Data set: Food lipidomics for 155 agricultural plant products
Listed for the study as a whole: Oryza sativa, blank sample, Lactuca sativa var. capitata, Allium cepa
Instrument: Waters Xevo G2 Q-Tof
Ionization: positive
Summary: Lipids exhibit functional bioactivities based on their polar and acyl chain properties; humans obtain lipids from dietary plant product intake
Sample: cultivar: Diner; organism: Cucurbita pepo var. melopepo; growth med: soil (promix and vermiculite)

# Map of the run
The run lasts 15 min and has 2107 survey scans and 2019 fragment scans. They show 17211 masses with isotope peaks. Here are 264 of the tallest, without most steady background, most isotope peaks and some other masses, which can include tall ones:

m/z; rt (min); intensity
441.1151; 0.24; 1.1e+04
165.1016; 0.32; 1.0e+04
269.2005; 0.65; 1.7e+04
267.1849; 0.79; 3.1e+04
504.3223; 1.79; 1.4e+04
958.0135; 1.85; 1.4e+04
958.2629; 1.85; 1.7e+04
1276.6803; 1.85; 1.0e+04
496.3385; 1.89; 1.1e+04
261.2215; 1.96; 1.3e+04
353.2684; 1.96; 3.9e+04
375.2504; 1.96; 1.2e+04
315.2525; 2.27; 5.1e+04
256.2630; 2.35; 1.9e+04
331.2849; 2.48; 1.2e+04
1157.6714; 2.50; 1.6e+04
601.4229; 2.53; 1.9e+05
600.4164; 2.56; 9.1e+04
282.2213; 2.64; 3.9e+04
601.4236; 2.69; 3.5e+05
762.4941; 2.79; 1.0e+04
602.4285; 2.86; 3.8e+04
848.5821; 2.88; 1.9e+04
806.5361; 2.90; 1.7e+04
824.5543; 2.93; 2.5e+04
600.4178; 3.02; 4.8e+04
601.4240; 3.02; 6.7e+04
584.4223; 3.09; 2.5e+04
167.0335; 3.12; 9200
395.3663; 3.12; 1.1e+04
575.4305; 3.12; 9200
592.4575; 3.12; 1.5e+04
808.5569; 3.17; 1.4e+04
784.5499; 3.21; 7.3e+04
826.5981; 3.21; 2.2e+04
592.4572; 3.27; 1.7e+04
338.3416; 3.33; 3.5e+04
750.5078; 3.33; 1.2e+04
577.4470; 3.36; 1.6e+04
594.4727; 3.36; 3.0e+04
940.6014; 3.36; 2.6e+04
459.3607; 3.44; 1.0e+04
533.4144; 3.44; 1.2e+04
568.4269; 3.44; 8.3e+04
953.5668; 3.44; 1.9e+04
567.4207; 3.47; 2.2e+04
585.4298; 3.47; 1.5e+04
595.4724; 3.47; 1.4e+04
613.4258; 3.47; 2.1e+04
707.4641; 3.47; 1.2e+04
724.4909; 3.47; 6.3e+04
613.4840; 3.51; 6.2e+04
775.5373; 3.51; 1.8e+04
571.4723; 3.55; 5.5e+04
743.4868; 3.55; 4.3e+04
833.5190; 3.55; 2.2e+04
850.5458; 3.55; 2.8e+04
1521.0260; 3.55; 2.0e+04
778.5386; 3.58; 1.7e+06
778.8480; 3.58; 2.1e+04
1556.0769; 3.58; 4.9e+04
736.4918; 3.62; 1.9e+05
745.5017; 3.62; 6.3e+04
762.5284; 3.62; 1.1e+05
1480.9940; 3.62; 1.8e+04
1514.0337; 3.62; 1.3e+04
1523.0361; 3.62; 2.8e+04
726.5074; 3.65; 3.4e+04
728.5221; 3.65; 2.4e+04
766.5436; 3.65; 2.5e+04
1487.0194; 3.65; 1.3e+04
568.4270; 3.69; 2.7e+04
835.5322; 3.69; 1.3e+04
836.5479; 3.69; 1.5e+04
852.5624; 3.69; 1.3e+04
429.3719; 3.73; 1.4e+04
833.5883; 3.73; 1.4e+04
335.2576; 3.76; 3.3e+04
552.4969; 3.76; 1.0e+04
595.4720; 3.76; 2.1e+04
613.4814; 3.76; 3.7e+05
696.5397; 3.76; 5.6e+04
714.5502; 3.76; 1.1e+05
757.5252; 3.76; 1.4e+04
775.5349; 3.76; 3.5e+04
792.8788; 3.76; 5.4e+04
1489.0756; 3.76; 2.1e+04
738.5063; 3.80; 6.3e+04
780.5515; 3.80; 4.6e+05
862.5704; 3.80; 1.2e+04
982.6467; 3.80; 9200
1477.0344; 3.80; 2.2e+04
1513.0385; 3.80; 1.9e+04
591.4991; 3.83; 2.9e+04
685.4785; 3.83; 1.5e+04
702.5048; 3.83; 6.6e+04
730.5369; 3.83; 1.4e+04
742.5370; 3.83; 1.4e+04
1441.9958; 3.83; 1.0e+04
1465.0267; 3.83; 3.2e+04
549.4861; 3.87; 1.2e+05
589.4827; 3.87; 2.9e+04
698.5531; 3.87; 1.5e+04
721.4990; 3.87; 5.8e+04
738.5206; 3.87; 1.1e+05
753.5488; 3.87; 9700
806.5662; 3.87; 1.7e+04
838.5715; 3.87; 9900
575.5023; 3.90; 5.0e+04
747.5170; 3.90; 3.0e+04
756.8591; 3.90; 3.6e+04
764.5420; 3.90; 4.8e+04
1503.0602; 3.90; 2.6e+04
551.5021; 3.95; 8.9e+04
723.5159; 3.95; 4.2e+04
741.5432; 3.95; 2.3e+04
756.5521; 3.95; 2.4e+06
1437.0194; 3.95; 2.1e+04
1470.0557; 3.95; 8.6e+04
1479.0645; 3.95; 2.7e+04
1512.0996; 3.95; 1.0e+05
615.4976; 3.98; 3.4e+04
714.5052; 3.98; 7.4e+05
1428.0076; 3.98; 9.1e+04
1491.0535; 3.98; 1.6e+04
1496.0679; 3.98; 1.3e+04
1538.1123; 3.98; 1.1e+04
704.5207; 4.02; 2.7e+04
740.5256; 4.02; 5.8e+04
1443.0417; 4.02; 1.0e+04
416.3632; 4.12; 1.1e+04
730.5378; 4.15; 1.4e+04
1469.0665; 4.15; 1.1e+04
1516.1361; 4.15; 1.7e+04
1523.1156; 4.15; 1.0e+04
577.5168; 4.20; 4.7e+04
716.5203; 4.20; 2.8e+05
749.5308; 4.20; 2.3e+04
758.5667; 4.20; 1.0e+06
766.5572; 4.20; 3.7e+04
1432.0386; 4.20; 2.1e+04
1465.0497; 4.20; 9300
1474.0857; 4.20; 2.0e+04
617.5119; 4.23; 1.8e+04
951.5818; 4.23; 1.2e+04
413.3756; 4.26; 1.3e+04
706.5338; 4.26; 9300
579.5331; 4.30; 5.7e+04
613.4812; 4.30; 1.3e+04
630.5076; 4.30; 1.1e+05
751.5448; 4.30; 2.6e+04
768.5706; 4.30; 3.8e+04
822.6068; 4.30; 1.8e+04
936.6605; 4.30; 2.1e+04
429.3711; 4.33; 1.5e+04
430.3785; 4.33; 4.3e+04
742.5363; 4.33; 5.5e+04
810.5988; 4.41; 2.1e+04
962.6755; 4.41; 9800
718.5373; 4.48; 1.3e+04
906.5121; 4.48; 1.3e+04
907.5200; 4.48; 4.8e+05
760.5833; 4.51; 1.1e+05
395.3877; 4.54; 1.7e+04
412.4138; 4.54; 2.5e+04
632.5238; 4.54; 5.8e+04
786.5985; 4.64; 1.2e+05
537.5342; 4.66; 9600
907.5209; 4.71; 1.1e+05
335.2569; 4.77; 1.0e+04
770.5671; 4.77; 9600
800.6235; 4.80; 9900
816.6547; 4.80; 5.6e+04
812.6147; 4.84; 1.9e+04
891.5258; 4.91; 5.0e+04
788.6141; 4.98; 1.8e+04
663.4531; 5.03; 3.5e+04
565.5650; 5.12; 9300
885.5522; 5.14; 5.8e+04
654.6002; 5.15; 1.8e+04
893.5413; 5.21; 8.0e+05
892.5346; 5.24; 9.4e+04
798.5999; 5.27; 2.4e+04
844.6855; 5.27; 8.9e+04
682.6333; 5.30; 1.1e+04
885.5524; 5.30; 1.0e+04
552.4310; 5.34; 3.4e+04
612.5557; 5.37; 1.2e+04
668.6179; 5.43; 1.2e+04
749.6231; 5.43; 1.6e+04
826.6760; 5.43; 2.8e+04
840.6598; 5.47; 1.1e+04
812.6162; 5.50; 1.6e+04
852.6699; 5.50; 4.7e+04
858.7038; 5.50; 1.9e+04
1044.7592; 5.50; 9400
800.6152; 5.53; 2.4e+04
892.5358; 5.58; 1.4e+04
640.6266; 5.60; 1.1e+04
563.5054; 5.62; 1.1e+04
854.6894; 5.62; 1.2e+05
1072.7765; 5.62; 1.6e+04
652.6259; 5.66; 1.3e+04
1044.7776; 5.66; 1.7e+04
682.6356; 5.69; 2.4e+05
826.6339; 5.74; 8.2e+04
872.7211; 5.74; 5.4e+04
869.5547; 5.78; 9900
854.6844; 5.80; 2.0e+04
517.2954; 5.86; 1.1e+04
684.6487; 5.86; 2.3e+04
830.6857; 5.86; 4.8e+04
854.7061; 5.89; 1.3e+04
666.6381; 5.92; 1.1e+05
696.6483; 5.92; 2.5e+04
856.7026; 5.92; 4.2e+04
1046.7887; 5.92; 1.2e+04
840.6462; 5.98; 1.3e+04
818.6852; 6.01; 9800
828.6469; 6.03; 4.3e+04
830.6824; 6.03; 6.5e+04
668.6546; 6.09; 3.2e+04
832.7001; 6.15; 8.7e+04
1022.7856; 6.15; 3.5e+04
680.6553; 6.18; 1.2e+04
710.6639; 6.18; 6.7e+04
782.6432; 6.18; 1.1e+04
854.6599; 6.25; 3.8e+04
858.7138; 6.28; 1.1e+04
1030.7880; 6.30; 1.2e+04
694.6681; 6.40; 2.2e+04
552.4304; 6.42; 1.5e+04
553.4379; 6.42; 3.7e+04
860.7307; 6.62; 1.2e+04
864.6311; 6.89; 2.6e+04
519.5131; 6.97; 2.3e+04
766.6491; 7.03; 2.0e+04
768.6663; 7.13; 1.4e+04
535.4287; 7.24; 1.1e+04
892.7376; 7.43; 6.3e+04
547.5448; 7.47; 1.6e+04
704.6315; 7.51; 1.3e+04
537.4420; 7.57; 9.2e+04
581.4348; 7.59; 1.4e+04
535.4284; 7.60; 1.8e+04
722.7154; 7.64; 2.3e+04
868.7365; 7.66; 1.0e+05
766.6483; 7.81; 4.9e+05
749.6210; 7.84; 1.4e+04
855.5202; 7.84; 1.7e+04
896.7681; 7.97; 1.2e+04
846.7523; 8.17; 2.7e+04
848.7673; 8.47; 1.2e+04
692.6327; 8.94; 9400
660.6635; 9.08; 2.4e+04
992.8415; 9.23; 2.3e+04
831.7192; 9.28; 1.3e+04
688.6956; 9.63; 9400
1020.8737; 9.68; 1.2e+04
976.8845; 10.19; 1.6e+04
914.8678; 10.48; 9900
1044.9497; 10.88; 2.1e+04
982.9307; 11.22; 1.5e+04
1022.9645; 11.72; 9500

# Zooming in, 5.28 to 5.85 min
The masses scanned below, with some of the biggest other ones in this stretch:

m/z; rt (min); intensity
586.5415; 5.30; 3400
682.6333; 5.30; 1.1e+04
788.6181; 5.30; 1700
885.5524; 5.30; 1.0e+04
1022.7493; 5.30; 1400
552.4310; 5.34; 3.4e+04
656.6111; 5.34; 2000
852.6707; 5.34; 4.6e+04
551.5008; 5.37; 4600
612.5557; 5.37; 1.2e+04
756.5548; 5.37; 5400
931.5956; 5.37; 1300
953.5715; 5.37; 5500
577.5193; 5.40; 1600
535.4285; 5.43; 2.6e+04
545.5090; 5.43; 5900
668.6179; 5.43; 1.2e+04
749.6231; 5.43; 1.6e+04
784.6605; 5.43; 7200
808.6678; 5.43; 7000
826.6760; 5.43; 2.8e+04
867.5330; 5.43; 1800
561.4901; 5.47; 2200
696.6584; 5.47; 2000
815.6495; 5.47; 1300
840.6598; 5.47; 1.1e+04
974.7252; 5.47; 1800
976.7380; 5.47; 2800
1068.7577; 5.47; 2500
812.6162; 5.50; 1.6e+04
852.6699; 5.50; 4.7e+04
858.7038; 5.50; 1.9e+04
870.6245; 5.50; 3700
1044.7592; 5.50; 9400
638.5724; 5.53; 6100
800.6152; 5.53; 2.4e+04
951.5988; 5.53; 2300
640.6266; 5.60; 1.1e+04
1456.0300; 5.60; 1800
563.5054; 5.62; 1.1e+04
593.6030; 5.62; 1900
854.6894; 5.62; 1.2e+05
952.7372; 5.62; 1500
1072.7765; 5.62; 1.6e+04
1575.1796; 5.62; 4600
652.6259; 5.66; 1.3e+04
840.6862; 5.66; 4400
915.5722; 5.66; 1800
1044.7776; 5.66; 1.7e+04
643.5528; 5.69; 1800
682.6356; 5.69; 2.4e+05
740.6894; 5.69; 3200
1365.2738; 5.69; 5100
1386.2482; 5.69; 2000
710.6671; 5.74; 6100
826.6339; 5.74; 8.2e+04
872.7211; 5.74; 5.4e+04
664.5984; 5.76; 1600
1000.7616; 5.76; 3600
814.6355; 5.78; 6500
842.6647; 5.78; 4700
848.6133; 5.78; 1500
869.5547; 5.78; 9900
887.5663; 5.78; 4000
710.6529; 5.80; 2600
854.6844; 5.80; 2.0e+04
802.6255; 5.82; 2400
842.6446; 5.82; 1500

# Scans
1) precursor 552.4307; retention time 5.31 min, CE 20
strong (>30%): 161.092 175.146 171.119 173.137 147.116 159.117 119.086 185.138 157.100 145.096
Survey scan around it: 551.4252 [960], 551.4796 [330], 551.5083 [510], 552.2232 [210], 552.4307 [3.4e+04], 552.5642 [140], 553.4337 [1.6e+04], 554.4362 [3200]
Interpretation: Small ions: 145.096 C6H13N2O2+. Formula: undetermined. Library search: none.

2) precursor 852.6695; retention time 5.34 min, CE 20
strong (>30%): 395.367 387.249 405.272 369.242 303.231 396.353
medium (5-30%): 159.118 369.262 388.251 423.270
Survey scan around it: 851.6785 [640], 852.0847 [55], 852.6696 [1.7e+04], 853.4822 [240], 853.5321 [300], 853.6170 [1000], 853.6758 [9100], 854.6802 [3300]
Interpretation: Formula: undetermined. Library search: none.

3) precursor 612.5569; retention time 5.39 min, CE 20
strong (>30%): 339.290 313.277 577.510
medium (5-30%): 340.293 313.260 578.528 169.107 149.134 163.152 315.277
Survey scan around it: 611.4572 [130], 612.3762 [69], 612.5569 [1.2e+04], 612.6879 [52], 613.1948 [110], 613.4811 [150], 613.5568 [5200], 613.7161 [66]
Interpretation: Ion formula C37H74NO5+; adduct and structure open. Likely class: Glycerolipids.
Fragment ions:
- 149.134 = C11H17+
- 339.290 = C21H39O3+

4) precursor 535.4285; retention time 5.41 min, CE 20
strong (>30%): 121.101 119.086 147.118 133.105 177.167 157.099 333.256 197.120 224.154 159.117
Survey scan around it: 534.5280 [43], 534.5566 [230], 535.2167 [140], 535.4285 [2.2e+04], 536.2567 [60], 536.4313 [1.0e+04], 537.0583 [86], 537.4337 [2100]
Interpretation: Tentative composition C40H55+.
Fragment ions:
- 119.086 = C9H11+
- 147.118 = C11H15+
- 159.117 = C12H15+
- 333.256 = C25H33+

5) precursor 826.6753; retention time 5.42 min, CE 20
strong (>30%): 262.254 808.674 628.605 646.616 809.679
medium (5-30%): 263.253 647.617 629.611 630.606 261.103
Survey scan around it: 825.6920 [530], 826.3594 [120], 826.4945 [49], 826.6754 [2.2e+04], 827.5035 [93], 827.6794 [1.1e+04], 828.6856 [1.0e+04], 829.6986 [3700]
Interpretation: Tentatively the lipid HexCer 42:2;O3 (C48H91NO9, [M+H]+).
Fragment ions:
- 262.254 = C18H32N+
- 628.605 = C42H78NO2+ loss of C6H14O7
- 629.611 = C39H81O5+ loss of C9H11NO4
- 630.606 = C38H80NO5+ loss of C10H12O4
- 646.616 = C42H80NO3+ loss of C6H12O6
- 647.617 = C46H79O+
- 808.674 = C48H90NO8+ loss of H2O

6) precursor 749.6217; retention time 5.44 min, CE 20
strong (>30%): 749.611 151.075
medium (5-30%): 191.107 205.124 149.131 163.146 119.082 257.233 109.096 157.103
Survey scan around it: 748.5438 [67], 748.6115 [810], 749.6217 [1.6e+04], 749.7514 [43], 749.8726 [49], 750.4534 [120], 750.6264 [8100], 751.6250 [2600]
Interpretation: Tentative composition C53H81O2+. A better scan would help confirm this.
Fragment ions:
- 149.131 = C11H17+
- 151.075 = C9H11O2+
- 157.103 = C12H13+
- 191.107 = C12H15O2+
- 205.124 = C13H17O2+
Structure candidates for C53H80O2 [M+H]+, most likely first:
- Plastoquinone, CC(C)=CCCC(C)=CCCC(C)=CCCC(C)=CCCC(C)=CCCC(C)=CCCC(C)=CCCC(C)=CCCC(C)=CCC1=CC(=O)C(C)=C(C)C1=O, p=0.15
- other, p=0.85

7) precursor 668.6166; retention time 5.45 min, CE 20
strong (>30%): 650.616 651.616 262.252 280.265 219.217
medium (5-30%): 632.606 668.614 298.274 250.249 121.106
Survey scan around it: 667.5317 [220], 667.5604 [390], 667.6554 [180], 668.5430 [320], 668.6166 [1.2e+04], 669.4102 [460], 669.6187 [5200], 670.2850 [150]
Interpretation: Tentative composition C41H82NO5+.

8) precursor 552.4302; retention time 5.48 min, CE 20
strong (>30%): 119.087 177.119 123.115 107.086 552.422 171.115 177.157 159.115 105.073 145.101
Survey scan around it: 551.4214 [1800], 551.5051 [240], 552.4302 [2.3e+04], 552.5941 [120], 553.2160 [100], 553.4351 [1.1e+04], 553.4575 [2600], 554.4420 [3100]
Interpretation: Small ions: 107.086 C8H11+. Formula: undetermined. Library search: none.

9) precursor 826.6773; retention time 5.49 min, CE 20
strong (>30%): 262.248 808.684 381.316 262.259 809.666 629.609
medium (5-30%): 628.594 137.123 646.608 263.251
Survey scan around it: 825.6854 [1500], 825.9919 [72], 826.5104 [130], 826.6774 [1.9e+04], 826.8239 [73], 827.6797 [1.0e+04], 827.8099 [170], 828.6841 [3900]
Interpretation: Tentative composition C48H92NO9+. Much of the strong signal is not assigned to this ion.

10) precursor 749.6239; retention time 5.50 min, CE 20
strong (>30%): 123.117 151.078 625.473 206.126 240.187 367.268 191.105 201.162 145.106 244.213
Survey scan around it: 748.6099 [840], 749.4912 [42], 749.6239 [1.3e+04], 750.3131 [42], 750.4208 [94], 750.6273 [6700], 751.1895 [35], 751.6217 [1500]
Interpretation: Tentative composition C53H81O2+. A better scan would help confirm this.

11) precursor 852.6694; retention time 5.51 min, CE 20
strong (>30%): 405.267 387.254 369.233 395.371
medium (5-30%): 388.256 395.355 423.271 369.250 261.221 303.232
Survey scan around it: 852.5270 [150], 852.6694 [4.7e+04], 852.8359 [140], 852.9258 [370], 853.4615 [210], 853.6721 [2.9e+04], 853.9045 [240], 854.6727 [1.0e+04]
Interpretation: Tentative composition C53H90NO7+.
Fragment ions:
- 261.221 = C18H29O+
- 303.232 = C20H31O2+
- 387.254 = C24H35O4+
- 395.371 = C29H47+

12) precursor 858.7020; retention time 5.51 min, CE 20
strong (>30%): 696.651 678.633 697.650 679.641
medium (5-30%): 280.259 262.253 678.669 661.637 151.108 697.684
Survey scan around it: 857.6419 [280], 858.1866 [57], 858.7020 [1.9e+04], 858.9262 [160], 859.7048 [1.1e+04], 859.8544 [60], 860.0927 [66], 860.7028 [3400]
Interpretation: C49H96NO10+; most likely C49H95NO10 as [M+H]+. No structure assigned. A better scan would help confirm this.
Fragment ions:
- 262.253 = C18H32N+
- 679.641 = C47H83O2+
- 696.651 = C43H86NO5+ loss of C6H10O5
- 697.650 = C47H85O3+
- 697.684 = C48H89O2+

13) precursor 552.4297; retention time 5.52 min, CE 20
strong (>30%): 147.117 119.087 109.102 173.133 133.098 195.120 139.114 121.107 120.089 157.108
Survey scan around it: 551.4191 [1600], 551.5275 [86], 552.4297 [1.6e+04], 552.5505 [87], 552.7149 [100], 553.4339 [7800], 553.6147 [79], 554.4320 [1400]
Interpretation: Small ions: 147.117 C11H15+, 109.102 C8H13+. Formula: undetermined. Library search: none.

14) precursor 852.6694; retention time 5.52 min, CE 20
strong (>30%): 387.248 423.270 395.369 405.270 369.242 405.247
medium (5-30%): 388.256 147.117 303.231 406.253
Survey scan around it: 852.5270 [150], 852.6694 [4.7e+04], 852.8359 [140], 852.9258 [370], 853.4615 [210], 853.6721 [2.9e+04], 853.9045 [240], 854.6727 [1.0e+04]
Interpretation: Tentative composition C53H90NO7+.
Fragment ions:
- 147.117 = C11H15+
- 303.231 = C20H31O2+
- 369.242 = C24H33O3+
- 395.369 = C29H47+
- 406.253 = C30H32N+

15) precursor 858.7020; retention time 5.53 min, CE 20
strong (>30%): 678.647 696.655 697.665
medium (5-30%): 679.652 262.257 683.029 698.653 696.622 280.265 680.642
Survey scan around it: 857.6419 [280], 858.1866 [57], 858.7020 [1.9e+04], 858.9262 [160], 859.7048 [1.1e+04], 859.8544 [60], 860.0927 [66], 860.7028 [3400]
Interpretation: Tentatively the lipid HexCer 43:1;O4 (C49H95NO10, [M+H]+).
Fragment ions:
- 280.265 = C18H34NO+
- 696.655 = C43H86NO5+ loss of C6H10O5
- 697.665 = C44H89O5+ loss of C5H7NO5

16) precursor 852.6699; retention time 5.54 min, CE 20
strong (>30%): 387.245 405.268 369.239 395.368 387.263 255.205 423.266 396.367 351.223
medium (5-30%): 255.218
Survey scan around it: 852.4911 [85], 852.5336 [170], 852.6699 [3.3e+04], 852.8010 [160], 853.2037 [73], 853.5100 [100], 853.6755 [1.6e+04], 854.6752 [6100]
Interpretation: Tentative composition C53H90NO7+.
Fragment ions:
- 369.239 = C24H33O3+
- 395.368 = C29H47+
- 396.367 = C28H46N+
- 423.266 = C31H35O+

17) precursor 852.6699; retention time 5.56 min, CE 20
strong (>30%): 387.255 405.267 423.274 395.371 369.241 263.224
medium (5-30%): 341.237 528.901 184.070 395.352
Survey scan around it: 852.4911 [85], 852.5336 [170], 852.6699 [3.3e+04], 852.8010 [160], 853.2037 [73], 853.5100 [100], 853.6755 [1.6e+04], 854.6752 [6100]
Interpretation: Tentative composition C53H90NO7+.
Fragment ions:
- 369.241 = C24H33O3+
- 387.255 = C24H35O4+
- 395.352 = C25H47O3+
- 395.371 = C29H47+
- 423.274 = C24H39O6+

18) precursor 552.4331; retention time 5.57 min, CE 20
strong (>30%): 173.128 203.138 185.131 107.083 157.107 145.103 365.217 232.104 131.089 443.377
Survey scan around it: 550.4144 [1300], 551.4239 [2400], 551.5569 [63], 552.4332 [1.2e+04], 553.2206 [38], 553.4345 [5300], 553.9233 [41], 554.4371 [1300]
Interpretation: Formula: undetermined. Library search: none.

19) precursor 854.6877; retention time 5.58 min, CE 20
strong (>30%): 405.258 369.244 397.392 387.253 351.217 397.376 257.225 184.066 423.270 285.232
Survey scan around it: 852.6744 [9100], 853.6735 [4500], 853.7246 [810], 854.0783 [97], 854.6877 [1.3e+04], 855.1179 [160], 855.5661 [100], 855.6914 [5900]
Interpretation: Ion formula C53H92NO7+; adduct and structure open. A better scan would help confirm this.
Fragment ions:
- 257.225 = C19H29+
- 351.217 = C20H31O5+
- 369.244 = C24H33O3+
- 387.253 = C24H35O4+
- 405.258 = C31H33+

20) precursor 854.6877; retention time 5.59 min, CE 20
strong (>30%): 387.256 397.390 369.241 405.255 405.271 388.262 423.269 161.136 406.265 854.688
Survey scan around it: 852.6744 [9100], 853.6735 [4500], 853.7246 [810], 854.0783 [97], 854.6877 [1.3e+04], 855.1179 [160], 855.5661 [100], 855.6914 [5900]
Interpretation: Tentative composition C53H92NO7+.
Fragment ions:
- 369.241 = C24H33O3+
- 388.262 = C27H34NO+
- 405.255 = C31H33+
- 854.688 = C53H92NO7+ precursor

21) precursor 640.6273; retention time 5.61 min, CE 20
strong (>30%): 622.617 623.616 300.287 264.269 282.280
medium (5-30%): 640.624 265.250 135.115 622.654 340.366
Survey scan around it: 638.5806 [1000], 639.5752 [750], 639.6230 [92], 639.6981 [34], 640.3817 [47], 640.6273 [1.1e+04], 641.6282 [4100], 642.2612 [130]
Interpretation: Tentative composition C40H82NO4+. Likely class: Sphingolipids.
Fragment ions:
- 135.115 = C10H15+
- 264.269 = C18H34N+
- 265.250 = C18H33O+
- 282.280 = C18H36NO+
- 300.287 = C18H38NO2+
- 622.617 = C40H80NO3+ loss of H2O
- 640.624 = C40H82NO4+ precursor

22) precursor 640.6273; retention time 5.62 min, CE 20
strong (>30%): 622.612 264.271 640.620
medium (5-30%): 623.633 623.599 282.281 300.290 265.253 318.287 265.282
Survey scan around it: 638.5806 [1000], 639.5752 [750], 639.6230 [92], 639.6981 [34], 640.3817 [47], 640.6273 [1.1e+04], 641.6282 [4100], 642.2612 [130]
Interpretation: Tentatively the lipid Cer 40:0;O3 (C40H81NO4, [M+H]+). A better scan would help confirm this.
Fragment ions:
- 264.271 = C18H34N+
- 265.253 = C18H33O+
- 282.281 = C18H36NO+
- 300.290 = C18H38NO2+
- 622.612 = C40H80NO3+ loss of H2O
- 623.599 = C40H79O4+ loss of NH3
- 640.620 = C40H82NO4+ precursor

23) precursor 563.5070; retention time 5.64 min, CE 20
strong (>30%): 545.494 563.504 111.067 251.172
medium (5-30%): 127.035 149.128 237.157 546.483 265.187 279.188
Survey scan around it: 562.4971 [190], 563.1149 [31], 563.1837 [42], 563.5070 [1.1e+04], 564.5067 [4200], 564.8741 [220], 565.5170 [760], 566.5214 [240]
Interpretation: Neutral losses: NH3 to 546.483, H2O to 545.494. Formula: undetermined. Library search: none.

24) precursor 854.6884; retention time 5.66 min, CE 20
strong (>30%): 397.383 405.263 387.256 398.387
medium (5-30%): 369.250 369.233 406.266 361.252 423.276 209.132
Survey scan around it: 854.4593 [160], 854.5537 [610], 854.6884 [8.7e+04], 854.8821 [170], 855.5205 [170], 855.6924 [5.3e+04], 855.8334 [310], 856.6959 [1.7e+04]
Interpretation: Tentative composition C53H92NO7+.
Fragment ions:
- 209.132 = C16H17+
- 361.252 = C26H33O+
- 397.383 = C29H49+
- 405.263 = C24H37O5+
- 423.276 = C24H39O6+

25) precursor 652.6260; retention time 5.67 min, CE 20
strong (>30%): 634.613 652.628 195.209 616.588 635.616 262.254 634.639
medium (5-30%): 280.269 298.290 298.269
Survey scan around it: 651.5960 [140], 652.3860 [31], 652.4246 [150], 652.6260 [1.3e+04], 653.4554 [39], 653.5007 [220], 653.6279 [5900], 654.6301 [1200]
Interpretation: Tentatively the lipid Cer 41:1;O3 (C41H81NO4, [M+H]+). A better scan would help confirm this.
Fragment ions:
- 195.209 = C14H27+
- 262.254 = C18H32N+
- 634.613 = C41H80NO3+ loss of H2O
- 652.628 = C41H82NO4+ precursor

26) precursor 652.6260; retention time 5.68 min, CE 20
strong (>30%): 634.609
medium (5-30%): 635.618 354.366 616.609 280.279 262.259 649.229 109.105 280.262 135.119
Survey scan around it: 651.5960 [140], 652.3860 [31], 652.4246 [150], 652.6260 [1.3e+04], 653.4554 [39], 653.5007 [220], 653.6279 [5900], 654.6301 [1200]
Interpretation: C41H82NO4+; most likely C41H81NO4 as [M+H]+. No structure assigned.
Fragment ions:
- 280.262 = C18H34NO+
- 616.609 = C41H78NO2+ loss of 2 H2O
- 634.609 = C41H80NO3+ loss of H2O

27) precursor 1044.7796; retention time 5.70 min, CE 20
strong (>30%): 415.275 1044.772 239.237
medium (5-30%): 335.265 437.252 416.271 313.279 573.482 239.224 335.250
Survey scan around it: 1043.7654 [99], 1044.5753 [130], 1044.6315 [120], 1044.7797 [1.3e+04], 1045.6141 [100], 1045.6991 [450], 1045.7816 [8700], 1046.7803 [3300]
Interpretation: Formula: undetermined. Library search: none.

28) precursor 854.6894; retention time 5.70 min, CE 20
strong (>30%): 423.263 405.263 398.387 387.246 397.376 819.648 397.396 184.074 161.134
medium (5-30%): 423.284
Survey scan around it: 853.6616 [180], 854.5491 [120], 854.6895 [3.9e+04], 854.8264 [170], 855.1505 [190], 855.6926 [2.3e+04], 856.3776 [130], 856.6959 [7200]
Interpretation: Neutral losses: H2O + NH3 to 819.648. Formula: undetermined. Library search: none.

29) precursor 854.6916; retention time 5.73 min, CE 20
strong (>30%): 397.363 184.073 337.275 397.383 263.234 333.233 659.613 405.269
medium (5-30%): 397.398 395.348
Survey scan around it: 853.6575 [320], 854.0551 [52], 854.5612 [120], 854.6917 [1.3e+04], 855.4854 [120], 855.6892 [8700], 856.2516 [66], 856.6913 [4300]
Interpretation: Formula: undetermined. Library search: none.

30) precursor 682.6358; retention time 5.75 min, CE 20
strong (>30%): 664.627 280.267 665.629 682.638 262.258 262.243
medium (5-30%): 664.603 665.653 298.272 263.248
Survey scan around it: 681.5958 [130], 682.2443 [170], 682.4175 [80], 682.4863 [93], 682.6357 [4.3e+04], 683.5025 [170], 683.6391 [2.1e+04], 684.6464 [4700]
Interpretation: C42H84NO5+; most likely C42H83NO5 as [M+H]+. No structure assigned. A better scan would help confirm this.
Fragment ions:
- 298.272 = C18H36NO2+
- 664.627 = C42H82NO4+ loss of H2O
- 682.638 = C42H84NO5+ precursor

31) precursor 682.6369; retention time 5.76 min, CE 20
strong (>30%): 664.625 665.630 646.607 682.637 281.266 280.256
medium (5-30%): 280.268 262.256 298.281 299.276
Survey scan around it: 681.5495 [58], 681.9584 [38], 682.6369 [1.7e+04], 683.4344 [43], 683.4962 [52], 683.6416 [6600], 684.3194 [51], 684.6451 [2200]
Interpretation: Tentative composition C42H84NO5+.
Fragment ions:
- 262.256 = C18H32N+
- 299.276 = C22H35+
- 646.607 = C42H80NO3+ loss of 2 H2O
- 664.625 = C42H82NO4+ loss of H2O
- 682.637 = C42H84NO5+ precursor

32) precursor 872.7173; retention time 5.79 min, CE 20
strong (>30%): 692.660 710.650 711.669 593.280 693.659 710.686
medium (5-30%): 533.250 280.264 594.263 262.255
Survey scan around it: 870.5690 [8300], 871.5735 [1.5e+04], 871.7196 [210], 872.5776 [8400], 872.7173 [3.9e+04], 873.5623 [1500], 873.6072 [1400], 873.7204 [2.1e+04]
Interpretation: C50H98NO10+; most likely C50H97NO10 as [M+H]+. No structure assigned. Likely class: Sphingolipids.
Fragment ions:
- 262.255 = C18H32N+
- 280.264 = C18H34NO+
- 692.660 = C44H86NO4+ loss of C6H12O6
- 693.659 = C48H85O2+
- 710.650 = C47H84NO3+
- 710.686 = C48H88NO2+
- 711.669 = C48H87O3+

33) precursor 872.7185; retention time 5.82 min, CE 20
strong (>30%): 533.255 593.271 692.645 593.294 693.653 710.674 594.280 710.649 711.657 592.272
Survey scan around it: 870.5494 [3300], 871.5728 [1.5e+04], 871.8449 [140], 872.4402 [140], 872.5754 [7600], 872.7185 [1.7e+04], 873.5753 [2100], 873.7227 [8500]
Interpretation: Tentative composition C50H98NO10+.

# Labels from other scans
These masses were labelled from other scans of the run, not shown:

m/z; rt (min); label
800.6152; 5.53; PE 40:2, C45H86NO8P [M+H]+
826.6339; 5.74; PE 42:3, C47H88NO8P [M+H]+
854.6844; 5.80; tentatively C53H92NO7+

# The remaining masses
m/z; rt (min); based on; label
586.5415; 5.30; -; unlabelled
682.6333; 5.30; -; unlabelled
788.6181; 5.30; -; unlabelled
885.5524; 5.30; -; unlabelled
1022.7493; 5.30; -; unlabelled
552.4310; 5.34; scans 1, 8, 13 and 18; unlabelled
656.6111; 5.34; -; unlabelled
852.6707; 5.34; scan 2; unlabelled
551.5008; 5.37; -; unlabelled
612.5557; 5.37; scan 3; C37H74NO5+
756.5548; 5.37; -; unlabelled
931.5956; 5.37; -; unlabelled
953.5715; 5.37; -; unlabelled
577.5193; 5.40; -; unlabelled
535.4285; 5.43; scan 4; tentatively C40H55+
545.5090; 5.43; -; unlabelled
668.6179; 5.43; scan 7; tentatively C41H82NO5+
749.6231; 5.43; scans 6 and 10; tentatively C53H81O2+
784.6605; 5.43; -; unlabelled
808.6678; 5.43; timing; probably [M+H-H2O]+ of the molecule that gives 826.6760 (tentatively HexCer 42:2;O3)
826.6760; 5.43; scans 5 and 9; tentatively HexCer 42:2;O3, C48H91NO9 [M+H]+
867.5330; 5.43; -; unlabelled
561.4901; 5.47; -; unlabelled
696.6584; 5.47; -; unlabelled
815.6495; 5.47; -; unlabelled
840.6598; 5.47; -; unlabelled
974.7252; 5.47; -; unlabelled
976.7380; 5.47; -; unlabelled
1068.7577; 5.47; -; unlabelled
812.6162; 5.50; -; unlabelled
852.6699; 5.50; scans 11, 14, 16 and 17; tentatively C53H90NO7+
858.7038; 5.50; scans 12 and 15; tentatively HexCer 43:1;O4, C49H95NO10 [M+H]+
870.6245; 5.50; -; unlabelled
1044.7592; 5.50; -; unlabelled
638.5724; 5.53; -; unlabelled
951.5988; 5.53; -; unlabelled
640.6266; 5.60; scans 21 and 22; tentatively Cer 40:0;O3, C40H81NO4 [M+H]+
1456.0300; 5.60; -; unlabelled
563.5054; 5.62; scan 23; unlabelled
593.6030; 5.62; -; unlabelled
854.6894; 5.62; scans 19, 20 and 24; probably C53H92NO7+
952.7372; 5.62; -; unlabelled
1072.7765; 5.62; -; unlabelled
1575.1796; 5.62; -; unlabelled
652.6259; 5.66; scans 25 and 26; tentatively Cer 41:1;O3, C41H81NO4 [M+H]+
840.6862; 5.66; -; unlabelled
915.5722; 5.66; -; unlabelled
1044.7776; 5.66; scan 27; unlabelled
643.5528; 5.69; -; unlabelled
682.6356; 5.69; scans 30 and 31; probably C42H83NO5 [M+H]+
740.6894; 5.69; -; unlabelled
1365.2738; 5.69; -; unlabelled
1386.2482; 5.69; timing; probably [2M+Na]+ of the molecule that gives 682.6356 (C42H83NO5)
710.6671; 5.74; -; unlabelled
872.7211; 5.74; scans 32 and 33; probably C50H97NO10 [M+H]+
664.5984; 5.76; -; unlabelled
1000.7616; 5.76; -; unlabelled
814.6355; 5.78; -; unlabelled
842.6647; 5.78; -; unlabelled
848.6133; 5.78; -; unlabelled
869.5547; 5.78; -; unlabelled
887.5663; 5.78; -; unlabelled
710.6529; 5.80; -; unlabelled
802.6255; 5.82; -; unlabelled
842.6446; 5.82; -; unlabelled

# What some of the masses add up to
- At 5.43 min, 2 masses probably come from one molecule, tentatively HexCer 42:2;O3 (C48H91NO9): 826.6760 [M+H]+ and 808.6678 [M+H-H2O]+.
- At 5.69 min, 2 masses probably come from one molecule, C42H83NO5: 682.6356 [M+H]+ and 1386.2482 [2M+Na]+.